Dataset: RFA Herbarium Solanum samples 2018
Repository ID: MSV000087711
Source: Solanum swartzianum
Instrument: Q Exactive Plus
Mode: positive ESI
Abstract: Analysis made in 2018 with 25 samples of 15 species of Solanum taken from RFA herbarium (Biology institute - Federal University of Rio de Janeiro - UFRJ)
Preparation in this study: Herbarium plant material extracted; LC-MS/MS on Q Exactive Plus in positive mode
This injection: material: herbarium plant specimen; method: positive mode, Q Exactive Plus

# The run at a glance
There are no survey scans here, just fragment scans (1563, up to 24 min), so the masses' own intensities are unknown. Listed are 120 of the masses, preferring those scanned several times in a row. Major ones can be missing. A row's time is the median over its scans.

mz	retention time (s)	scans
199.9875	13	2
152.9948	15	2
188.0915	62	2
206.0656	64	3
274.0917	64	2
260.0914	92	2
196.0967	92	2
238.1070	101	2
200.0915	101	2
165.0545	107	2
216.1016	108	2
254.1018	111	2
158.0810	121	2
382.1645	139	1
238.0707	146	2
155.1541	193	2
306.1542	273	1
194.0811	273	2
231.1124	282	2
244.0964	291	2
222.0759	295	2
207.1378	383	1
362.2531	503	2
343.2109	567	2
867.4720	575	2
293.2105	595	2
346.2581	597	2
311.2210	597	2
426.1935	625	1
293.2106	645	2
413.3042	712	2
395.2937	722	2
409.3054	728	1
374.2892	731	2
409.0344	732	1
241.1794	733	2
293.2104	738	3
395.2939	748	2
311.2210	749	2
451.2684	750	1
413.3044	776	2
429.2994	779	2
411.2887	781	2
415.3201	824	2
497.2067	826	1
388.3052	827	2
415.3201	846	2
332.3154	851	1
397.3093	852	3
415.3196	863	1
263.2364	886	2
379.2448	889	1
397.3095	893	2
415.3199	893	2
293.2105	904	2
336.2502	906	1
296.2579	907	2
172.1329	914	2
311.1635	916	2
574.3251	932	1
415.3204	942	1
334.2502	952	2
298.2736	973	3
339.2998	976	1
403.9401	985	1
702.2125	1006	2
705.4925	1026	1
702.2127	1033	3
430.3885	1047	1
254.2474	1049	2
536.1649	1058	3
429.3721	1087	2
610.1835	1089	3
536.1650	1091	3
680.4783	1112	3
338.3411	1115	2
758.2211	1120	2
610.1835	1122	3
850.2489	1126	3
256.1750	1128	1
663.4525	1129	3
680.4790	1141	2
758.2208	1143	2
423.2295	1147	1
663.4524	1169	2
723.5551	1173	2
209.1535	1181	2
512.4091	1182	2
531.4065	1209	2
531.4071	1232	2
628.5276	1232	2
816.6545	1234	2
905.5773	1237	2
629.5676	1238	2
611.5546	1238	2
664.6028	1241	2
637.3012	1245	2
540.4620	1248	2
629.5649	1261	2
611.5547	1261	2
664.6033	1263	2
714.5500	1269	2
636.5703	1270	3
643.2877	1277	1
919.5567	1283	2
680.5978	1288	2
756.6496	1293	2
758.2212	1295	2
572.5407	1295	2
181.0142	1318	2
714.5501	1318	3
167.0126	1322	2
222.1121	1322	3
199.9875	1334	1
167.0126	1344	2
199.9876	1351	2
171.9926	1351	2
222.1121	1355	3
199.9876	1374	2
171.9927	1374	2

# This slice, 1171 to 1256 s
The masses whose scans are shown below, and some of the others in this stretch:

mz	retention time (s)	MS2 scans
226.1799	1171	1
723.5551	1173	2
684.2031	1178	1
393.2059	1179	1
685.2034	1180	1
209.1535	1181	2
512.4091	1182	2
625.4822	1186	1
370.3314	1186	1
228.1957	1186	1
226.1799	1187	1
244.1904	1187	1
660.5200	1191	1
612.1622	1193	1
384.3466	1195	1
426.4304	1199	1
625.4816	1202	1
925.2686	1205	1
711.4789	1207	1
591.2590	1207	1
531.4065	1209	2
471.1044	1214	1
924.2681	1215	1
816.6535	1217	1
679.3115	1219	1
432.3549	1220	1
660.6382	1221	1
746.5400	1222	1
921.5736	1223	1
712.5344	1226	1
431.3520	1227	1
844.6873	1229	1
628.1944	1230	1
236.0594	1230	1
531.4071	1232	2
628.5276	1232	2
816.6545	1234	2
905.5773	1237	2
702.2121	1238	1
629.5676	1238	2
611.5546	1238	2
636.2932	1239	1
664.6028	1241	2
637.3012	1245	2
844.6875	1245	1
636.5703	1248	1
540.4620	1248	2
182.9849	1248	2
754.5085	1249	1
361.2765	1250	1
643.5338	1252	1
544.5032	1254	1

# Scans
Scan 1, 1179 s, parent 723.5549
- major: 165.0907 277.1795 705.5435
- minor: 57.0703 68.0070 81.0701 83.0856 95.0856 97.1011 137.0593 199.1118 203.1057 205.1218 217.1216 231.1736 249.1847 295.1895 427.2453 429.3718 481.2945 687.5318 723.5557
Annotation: Level 4: C46H74O6 | [M+H]+.
Peak formulas, by exact mass:
723.5557 precursor
705.5435 C46H73O5+ (loss of H2O)
429.3718 C29H49O2+
295.1895 C17H27O4+
277.1795 C17H25O3+
205.1218 C13H17O2+
203.1057 C13H15O2+
199.1118 C14H15O+
165.0907 C10H13O2+
137.0593 C8H9O2+

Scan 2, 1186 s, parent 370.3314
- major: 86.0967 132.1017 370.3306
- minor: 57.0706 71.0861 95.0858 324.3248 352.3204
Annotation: C22H44NO3+; most likely C22H43NO3 as [M+H]+. No structure assigned. (p = 1.00). Likely class: Carboxylic acids and derivatives.
Peak formulas, by exact mass:
370.3306 precursor
324.3248 C21H42NO+ (loss of CH2O2)
132.1017 C6H14NO2+
86.0967 C5H12N+

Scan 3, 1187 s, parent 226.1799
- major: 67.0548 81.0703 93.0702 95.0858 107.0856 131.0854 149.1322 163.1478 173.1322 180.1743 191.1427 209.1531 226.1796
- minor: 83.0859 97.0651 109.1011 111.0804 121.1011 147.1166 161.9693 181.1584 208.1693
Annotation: Ion formula C13H24NO2+; adduct and structure open. (p = 1.00).
Peak formulas, by exact mass:
226.1796 precursor
209.1531 C13H21O2+ (loss of NH3)
208.1693 C13H22NO+ (loss of H2O)
191.1427 C13H19O+ (loss of H2O + NH3)
181.1584 C12H21O+ (loss of CH3NO)
180.1743 C12H22N+ (loss of CH2O2)
173.1322 C13H17+ (loss of 2 H2O + NH3)
163.1478 C12H19+ (loss of CH5NO2)
149.1322 C11H17+ (loss of C2H7NO2)
147.1166 C11H15+
131.0854 C10H11+
121.1011 C9H13+ (loss of C4H11NO2)
111.0804 C7H11O+ (loss of C6H13NO)
109.1011 C8H13+ (loss of C5H11NO2)
107.0856 C8H11+ (loss of C5H13NO2)
97.0651 C6H9O+ (loss of C7H15NO)
95.0858 C7H11+ (loss of C6H13NO2)
93.0702 C7H9+ (loss of C6H15NO2)
83.0859 C6H11+ (loss of C7H13NO2)
81.0703 C6H9+ (loss of C7H15NO2)
67.0548 C5H7+ (loss of C8H17NO2)

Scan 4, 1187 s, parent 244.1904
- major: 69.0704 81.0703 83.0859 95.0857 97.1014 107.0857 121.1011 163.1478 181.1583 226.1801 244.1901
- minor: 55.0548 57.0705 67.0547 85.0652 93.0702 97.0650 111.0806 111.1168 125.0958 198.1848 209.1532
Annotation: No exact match. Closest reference: Brassylic acid, O=C(O)CCCCCCCCCCCC(=O)O ([M+H]+ 245.1747), shifted by -0.9840 (+HN -O). Formula C13H25NO3, [M+H]+. Suggests O replaced by NH (such as acid to amide). Treat the relationship as a lead only.
Peak formulas, by exact mass:
244.1901 precursor
226.1801 C13H24NO2+ (loss of H2O)
209.1532 C13H21O2+ (loss of H2O + NH3)
198.1848 C12H24NO+ (loss of CH2O2)
181.1583 C12H21O+ (loss of CH5NO2)
163.1478 C12H19+
125.0958 C8H13O+ (loss of C5H13NO2)
121.1011 C9H13+
111.0806 C7H11O+ (loss of C6H15NO2)
107.0857 C8H11+
97.1014 C7H13+ (loss of C6H13NO3)
97.0650 C6H9O+ (loss of C7H17NO2)
95.0857 C7H11+ (loss of C6H15NO3)
93.0702 C7H9+
85.0652 C5H9O+ (loss of C8H17NO2)
83.0859 C6H11+ (loss of C7H15NO3)
81.0703 C6H9+ (loss of C7H17NO3)
69.0704 C5H9+ (loss of C8H17NO3)
67.0547 C5H7+ (loss of C8H19NO3)
57.0705 C4H9+ (loss of C9H17NO3)
55.0548 C4H7+ (loss of C9H19NO3)

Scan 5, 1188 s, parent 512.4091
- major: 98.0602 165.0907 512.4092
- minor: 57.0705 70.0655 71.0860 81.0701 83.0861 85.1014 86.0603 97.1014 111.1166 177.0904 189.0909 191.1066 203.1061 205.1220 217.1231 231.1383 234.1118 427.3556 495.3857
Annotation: Ion formula C33H54NO3+; adduct and structure open. (p = 0.92).
Peak formulas, by exact mass:
512.4092 precursor
427.3556 C29H47O2+ (loss of C4H7NO)
234.1118 C13H16NO3+
203.1061 C13H15O2+
189.0909 C12H13O2+
177.0904 C11H13O2+
165.0907 C10H13O2+
98.0602 C5H8NO+
70.0655 C4H8N+

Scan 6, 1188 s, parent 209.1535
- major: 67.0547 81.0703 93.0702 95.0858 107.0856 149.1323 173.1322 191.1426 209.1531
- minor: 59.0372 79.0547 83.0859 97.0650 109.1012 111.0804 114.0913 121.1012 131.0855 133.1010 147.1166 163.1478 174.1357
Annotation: Ion formula C13H21O2+; adduct and structure open. (p = 1.00).
Peak formulas, by exact mass:
209.1531 precursor
191.1426 C13H19O+ (loss of H2O)
173.1322 C13H17+ (loss of 2 H2O)
163.1478 C12H19+ (loss of CH2O2)
149.1323 C11H17+ (loss of C2H4O2)
147.1166 C11H15+ (loss of C2H6O2)
133.1010 C10H13+ (loss of C3H8O2)
131.0855 C10H11+
121.1012 C9H13+ (loss of C4H8O2)
111.0804 C7H11O+ (loss of C6H10O)
109.1012 C8H13+ (loss of C5H8O2)
107.0856 C8H11+ (loss of C5H10O2)
97.0650 C6H9O+ (loss of C7H12O)
95.0858 C7H11+ (loss of C6H10O2)
93.0702 C7H9+ (loss of C6H12O2)
83.0859 C6H11+ (loss of C7H10O2)
81.0703 C6H9+ (loss of C7H12O2)
79.0547 C6H7+ (loss of C7H14O2)
67.0547 C5H7+ (loss of C8H14O2)

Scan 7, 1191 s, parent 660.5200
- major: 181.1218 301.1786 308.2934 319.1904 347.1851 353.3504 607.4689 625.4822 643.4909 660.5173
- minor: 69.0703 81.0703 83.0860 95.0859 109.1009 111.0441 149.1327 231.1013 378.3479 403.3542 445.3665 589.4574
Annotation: C40H70NO6+; most likely C40H66O6 as [M+NH4]+. No structure assigned. (p = 0.92).
Peak formulas, by exact mass:
660.5173 precursor
643.4909 C40H67O6+ (loss of NH3)
625.4822 C40H65O5+ (loss of H2O + NH3)
445.3665 C29H49O3+
347.1851 C20H27O5+
319.1904 C19H27O4+
301.1786 C19H25O3+
231.1013 C14H15O3+
181.1218 C11H17O2+
149.1327 C11H17+
111.0441 C6H7O2+
109.1009 C8H13+
95.0859 C7H11+
83.0860 C6H11+
81.0703 C6H9+
69.0703 C5H9+
Ranked candidates for C40H66O6 [M+NH4]+:
Cc1c(C)c2c(c(C)c1OCC(=O)CC(CCC(=O)C(C)C)C(=O)O)CCC(C)(CCCC(C)CCCC(C)CCCC(C)C)O2 0.24
none of these 0.76

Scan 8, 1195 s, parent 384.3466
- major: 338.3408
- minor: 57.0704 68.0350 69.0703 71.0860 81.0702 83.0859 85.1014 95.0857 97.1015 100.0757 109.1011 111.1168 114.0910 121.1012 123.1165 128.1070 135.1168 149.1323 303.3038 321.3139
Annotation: C23H46NO3+; most likely C23H45NO3 as [M+H]+. No structure assigned. (p = 0.95). Likely class: Fatty Acyls.
Peak formulas, by exact mass:
338.3408 C22H44NO+ (loss of CH2O2)
321.3139 C22H41O+ (loss of CH5NO2)
303.3038 C22H39+
135.1168 C10H15+
111.1168 C8H15+
100.0757 C5H10NO+
97.1015 C7H13+
95.0857 C7H11+
83.0859 C6H11+
81.0702 C6H9+
69.0703 C5H9+
57.0704 C4H9+

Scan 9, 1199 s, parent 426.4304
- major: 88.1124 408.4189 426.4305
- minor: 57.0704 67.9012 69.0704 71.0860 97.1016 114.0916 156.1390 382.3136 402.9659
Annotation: C27H56NO2+; most likely C27H55NO2 as [M+H]+. No structure assigned. (p = 0.95).
Peak formulas, by exact mass:
426.4305 precursor
408.4189 C27H54NO+ (loss of H2O)
114.0916 C6H12NO+
88.1124 C5H14N+
71.0860 C5H11+
69.0704 C5H9+
Ranked candidates for C27H55NO2 [M+H]+:
CCCCCCCCCCCCCCCCCCCC(O)CC(=O)NCCCCC (in silico) 0.14
CCCCCNC(=O)CCCCCCCCCCCCCCCCCCCCCO (in silico) 0.04
none of these 0.82

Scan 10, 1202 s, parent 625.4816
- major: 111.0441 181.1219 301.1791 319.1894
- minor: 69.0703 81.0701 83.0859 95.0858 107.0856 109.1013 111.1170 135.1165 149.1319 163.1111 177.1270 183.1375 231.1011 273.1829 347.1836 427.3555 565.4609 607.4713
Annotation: Ion formula probably C40H65O5+. (p = 0.78).
Peak formulas, by exact mass:
607.4713 C40H63O4+ (loss of H2O)
565.4609 C38H61O3+ (loss of C2H4O2)
427.3555 C29H47O2+ (loss of C11H18O3)
319.1894 C19H27O4+
301.1791 C19H25O3+
231.1011 C14H15O3+
183.1375 C11H19O2+
181.1219 C11H17O2+
177.1270 C12H17O+
163.1111 C11H15O+
149.1319 C11H17+
135.1165 C10H15+
111.1170 C8H15+
111.0441 C6H7O2+
109.1013 C8H13+
107.0856 C8H11+
95.0858 C7H11+
83.0859 C6H11+
81.0701 C6H9+
69.0703 C5H9+

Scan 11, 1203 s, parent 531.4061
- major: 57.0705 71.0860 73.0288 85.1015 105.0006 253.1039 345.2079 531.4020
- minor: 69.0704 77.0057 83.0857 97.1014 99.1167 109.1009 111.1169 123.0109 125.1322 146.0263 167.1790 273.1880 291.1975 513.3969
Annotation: C30H58O5S, [M+H]+: CCCCCCCCCCCCOC(=O)CCSCCC(=O)OCCCCCCC(O)CCCCC or an isomer (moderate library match). Branching and double-bond position are not determined by this spectrum.
Peak formulas, by exact mass:
531.4020 precursor
513.3969 C30H57O4S+ (loss of H2O)
291.1975 C15H31O3S+
273.1880 C15H29O2S+
167.1790 C12H23+
125.1322 C9H17+
123.0109 C3H7O3S+
111.1169 C8H15+
105.0006 C3H5O2S+
99.1167 C7H15+
97.1014 C7H13+
85.1015 C6H13+
83.0857 C6H11+
77.0057 C2H5OS+
73.0288 C3H5O2+
71.0860 C5H11+

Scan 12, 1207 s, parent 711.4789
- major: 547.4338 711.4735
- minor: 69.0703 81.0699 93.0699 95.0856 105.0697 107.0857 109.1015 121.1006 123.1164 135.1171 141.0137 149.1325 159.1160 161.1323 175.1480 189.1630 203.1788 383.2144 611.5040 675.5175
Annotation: Low-mass fragments fit 161.1323 C12H17+, 149.1325 C11H17+, 135.1171 C10H15+, 123.1164 C9H15+, 121.1006 C9H13+, 109.1015 C8H13+, 107.0857 C8H11+, 105.0697 C8H9+, 95.0856 C7H11+, 93.0699 C7H9+, 81.0699 C6H9+, 69.0703 C5H9+. Formula candidates: C38H67N2O10+, score 0.15. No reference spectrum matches.

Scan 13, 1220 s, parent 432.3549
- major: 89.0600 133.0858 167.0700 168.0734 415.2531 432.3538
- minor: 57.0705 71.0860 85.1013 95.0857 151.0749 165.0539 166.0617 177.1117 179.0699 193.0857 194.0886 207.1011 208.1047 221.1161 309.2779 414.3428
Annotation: Low-mass fragments fit 167.0700 C9H11O3+, 133.0858 C6H13O3+, 95.0857 C7H11+, 89.0600 C4H9O2+, 85.1013 C6H13+. No formula scored well. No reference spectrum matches.

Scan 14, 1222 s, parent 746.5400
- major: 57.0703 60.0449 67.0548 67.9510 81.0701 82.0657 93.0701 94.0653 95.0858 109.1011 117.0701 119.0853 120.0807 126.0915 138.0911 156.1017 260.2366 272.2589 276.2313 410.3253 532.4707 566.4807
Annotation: Tentatively the lipid HexCer 34:2;O5 (C40H75NO11, [M+H]+). (p = 0.51).
Peak formulas, by exact mass:
532.4707 C34H62NO3+
410.3253 C24H44NO4+
276.2313 C18H30NO+
272.2589 C16H34NO2+
260.2366 C18H30N+
156.1017 C8H14NO2+
138.0911 C8H12NO+
126.0915 C7H12NO+
120.0807 C8H10N+
119.0853 C9H11+
117.0701 C9H9+
109.1011 C8H13+
95.0858 C7H11+
94.0653 C6H8N+
93.0701 C7H9+
82.0657 C5H8N+
81.0701 C6H9+
67.0548 C5H7+
60.0449 C2H6NO+
57.0703 C4H9+

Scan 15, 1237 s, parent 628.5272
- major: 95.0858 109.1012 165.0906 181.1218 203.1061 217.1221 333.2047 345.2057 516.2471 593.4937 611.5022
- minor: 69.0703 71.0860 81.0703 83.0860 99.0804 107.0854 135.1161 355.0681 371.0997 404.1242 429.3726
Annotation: Mass differences fit NH3 to 611.5022. Low-mass fragments fit 109.1012 C8H13+, 107.0854 C8H11+, 99.0804 C6H11O+, 95.0858 C7H11+. Formula candidates: C40H70NO4+, score 0.41. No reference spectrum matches.

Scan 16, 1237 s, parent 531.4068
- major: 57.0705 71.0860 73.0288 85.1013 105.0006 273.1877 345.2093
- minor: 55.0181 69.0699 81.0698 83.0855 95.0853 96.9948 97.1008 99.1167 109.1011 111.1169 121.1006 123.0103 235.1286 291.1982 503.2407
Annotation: Level 3: C30H58O5S | [M+H]+ | C(CCCCCC(O)CCCCC)OC(=O)CCSCCC(=O)OCCCCCCCCCCCC or isomer Chain isomers are possible. Class: Organic acids and derivatives > Carboxylic acids and derivatives.
Peak formulas, by exact mass:
345.2093 C18H33O4S+ (loss of C12H26O)
291.1982 C15H31O3S+
273.1877 C15H29O2S+
123.0103 C3H7O3S+
121.1006 C9H13+
111.1169 C8H15+
105.0006 C3H5O2S+
99.1167 C7H15+
97.1008 C7H13+
85.1013 C6H13+
83.0855 C6H11+
73.0288 C3H5O2+
71.0860 C5H11+

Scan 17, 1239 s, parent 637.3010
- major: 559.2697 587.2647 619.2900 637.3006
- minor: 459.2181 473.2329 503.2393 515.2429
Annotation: C37H41N4O6+; most likely C37H40N4O6 as [M+H]+. No structure assigned. (p = 0.72). Likely class: Tetrapyrroles and derivatives.
Peak formulas, by exact mass:
637.3006 precursor
619.2900 C37H39N4O5+ (loss of H2O)
587.2647 C36H35N4O4+
559.2697 C35H35N4O3+ (loss of C2H6O3)

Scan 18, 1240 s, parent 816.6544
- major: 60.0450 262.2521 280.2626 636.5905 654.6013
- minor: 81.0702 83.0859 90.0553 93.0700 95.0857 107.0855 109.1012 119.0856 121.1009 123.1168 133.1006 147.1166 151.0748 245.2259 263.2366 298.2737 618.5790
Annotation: Tentatively the lipid HexCer 40:1;O4 (C46H89NO10, [M+H]+). (p = 0.66).
Peak formulas, by exact mass:
654.6013 C40H80NO5+ (loss of C6H10O5)
636.5905 C40H78NO4+ (loss of C6H12O6)
298.2737 C18H36NO2+
280.2626 C18H34NO+
263.2366 C18H31O+
262.2521 C18H32N+
245.2259 C18H29+
95.0857 C7H11+
81.0702 C6H9+
60.0450 C2H6NO+

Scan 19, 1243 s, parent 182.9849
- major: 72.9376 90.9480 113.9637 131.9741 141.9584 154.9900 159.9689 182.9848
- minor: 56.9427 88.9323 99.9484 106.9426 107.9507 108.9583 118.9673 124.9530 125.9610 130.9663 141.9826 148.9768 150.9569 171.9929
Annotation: Likely inorganic or metal-containing ion. (p = 0.80)

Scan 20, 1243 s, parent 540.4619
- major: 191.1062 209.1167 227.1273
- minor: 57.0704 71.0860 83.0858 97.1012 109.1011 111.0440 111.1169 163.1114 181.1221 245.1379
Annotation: The ion is best explained as C32H62NO5+.
Peak formulas, by exact mass:
245.1379 C12H21O5+
227.1273 C12H19O4+
209.1167 C12H17O3+
191.1062 C12H15O2+
181.1221 C11H17O2+
163.1114 C11H15O+
111.0440 C6H7O2+

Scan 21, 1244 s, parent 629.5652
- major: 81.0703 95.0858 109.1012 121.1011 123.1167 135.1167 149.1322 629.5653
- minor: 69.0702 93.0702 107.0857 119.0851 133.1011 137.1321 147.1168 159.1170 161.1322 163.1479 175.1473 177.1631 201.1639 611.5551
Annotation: Mass differences fit H2O to 611.5551. Formula candidates: C45H73O+, score 0.89. Top candidate: [M+H]+ of C45H72O. Under C45H73O+: peaks explained: 611.5551 C45H71+, 201.1639 C15H21+, 177.1631 C13H21+, 175.1473 C13H19+, 163.1479 C12H19+, 161.1322 C12H17+, 159.1170 C12H15+, 149.1322 C11H17+, 147.1168 C11H15+, 137.1321 C10H17+, 135.1167 C10H15+, 133.1011 C10H13+, 123.1167 C9H15+, 121.1011 C9H13+, 119.0851 C9H11+, 109.1012 C8H13+, 107.0857 C8H11+, 95.0858 C7H11+, 93.0702 C7H9+, 81.0703 C6H9+, 69.0702 C5H9+. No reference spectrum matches.

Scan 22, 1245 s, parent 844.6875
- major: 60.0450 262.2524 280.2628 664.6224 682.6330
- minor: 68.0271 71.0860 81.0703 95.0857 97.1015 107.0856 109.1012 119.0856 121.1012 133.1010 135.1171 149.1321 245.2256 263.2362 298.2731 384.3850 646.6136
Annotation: Tentatively the lipid HexCer 42:1;O4 (C48H93NO10, [M+H]+). (p = 0.52).
Peak formulas, by exact mass:
682.6330 C42H84NO5+ (loss of C6H10O5)
664.6224 C42H82NO4+ (loss of C6H12O6)
646.6136 C42H80NO3+ (loss of C6H14O7)
298.2731 C18H36NO2+
280.2628 C18H34NO+
263.2362 C18H31O+
262.2524 C18H32N+
245.2256 C18H29+
95.0857 C7H11+
60.0450 C2H6NO+

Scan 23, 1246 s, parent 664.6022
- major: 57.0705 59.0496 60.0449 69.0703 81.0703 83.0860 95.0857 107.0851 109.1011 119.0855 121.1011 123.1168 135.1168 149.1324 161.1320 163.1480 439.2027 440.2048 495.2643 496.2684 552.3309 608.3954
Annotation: Ion formula probably C45H78NO2+. The call may need more than this one scan. (p = 0.63).
Peak formulas, by exact mass:
163.1480 C12H19+
161.1320 C12H17+
149.1324 C11H17+
135.1168 C10H15+
123.1168 C9H15+
121.1011 C9H13+
119.0855 C9H11+
109.1011 C8H13+
107.0851 C8H11+
95.0857 C7H11+
83.0860 C6H11+
81.0703 C6H9+
69.0703 C5H9+
59.0496 C3H7O+
57.0705 C4H9+

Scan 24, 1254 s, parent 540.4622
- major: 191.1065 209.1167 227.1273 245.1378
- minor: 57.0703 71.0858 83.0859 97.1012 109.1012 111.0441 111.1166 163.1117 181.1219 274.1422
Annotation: Formula candidates: C32H62NO5+, score 0.72. Under C32H62NO5+: fragment formulas: 245.1378 C12H21O5+, 227.1273 C12H19O4+, 209.1167 C12H17O3+, 191.1065 C12H15O2+, 181.1219 C11H17O2+, 163.1117 C11H15O+. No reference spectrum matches.

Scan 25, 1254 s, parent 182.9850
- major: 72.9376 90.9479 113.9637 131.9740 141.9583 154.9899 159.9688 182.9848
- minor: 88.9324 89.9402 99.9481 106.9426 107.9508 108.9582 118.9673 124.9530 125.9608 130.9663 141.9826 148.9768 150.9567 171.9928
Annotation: Likely inorganic or metal-containing ion. (p = 0.80)

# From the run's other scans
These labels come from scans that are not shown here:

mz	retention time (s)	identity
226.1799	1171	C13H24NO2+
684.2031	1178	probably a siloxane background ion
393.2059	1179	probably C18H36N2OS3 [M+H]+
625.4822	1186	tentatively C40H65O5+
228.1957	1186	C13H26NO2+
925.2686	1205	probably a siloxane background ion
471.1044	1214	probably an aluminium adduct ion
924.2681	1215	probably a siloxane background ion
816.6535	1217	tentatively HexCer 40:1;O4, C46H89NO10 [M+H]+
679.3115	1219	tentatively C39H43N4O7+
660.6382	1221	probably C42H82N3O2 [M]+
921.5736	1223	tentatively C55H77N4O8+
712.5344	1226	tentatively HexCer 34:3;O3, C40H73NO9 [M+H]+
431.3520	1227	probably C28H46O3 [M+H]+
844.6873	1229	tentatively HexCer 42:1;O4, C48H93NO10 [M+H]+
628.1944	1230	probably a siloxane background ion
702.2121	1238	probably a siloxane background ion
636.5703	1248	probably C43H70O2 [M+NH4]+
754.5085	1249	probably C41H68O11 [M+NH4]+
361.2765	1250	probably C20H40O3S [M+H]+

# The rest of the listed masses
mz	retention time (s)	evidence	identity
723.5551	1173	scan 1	probably C46H74O6 [M+H]+
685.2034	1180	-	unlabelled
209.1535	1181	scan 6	C13H21O2+
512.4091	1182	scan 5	C33H54NO3+
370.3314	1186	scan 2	probably C22H43NO3 [M+H]+
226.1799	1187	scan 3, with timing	probably [M+H-H2O]+ of the molecule that gives 244.1904 (C13H25NO3)
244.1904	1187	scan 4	probably C13H25NO3 [M+H]+
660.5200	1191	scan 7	probably C40H66O6 [M+NH4]+
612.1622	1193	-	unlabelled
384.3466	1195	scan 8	probably C23H45NO3 [M+H]+
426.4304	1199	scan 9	probably C27H55NO2 [M+H]+
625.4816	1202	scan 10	tentatively C40H65O5+
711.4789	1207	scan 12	unlabelled
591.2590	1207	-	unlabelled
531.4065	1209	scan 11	tentatively CCCCCCCCCCCCOC(=O)CCSCCC(=O)OCCCCCCC(O)CCCCC or an isomer, C30H58O5S [M+H]+, usually a lab contaminant
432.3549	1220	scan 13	unlabelled
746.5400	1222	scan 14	tentatively HexCer 34:2;O5, C40H75NO11 [M+H]+
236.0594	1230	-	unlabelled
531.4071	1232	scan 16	tentatively CCCCCCCCCCCCOC(=O)CCSCCC(=O)OCCCCCCC(O)CCCCC or an isomer, C30H58O5S [M+H]+, usually a lab contaminant
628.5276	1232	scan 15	unlabelled
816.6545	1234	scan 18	tentatively HexCer 40:1;O4, C46H89NO10 [M+H]+
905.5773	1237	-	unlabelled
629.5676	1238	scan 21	unlabelled
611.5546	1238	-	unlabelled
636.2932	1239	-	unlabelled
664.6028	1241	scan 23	tentatively C45H78NO2+
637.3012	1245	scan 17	probably C37H40N4O6 [M+H]+
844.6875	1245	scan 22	tentatively HexCer 42:1;O4, C48H93NO10 [M+H]+
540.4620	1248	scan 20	C32H62NO5+
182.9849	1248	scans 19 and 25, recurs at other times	probably an inorganic or metal-containing ion (perhaps background, or a peak's tail)
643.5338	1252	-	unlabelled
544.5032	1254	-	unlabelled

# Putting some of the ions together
- At 1187 s, 2 masses probably come from one molecule, C13H25NO3: 244.1904 [M+H]+ and 226.1799 [M+H-H2O]+.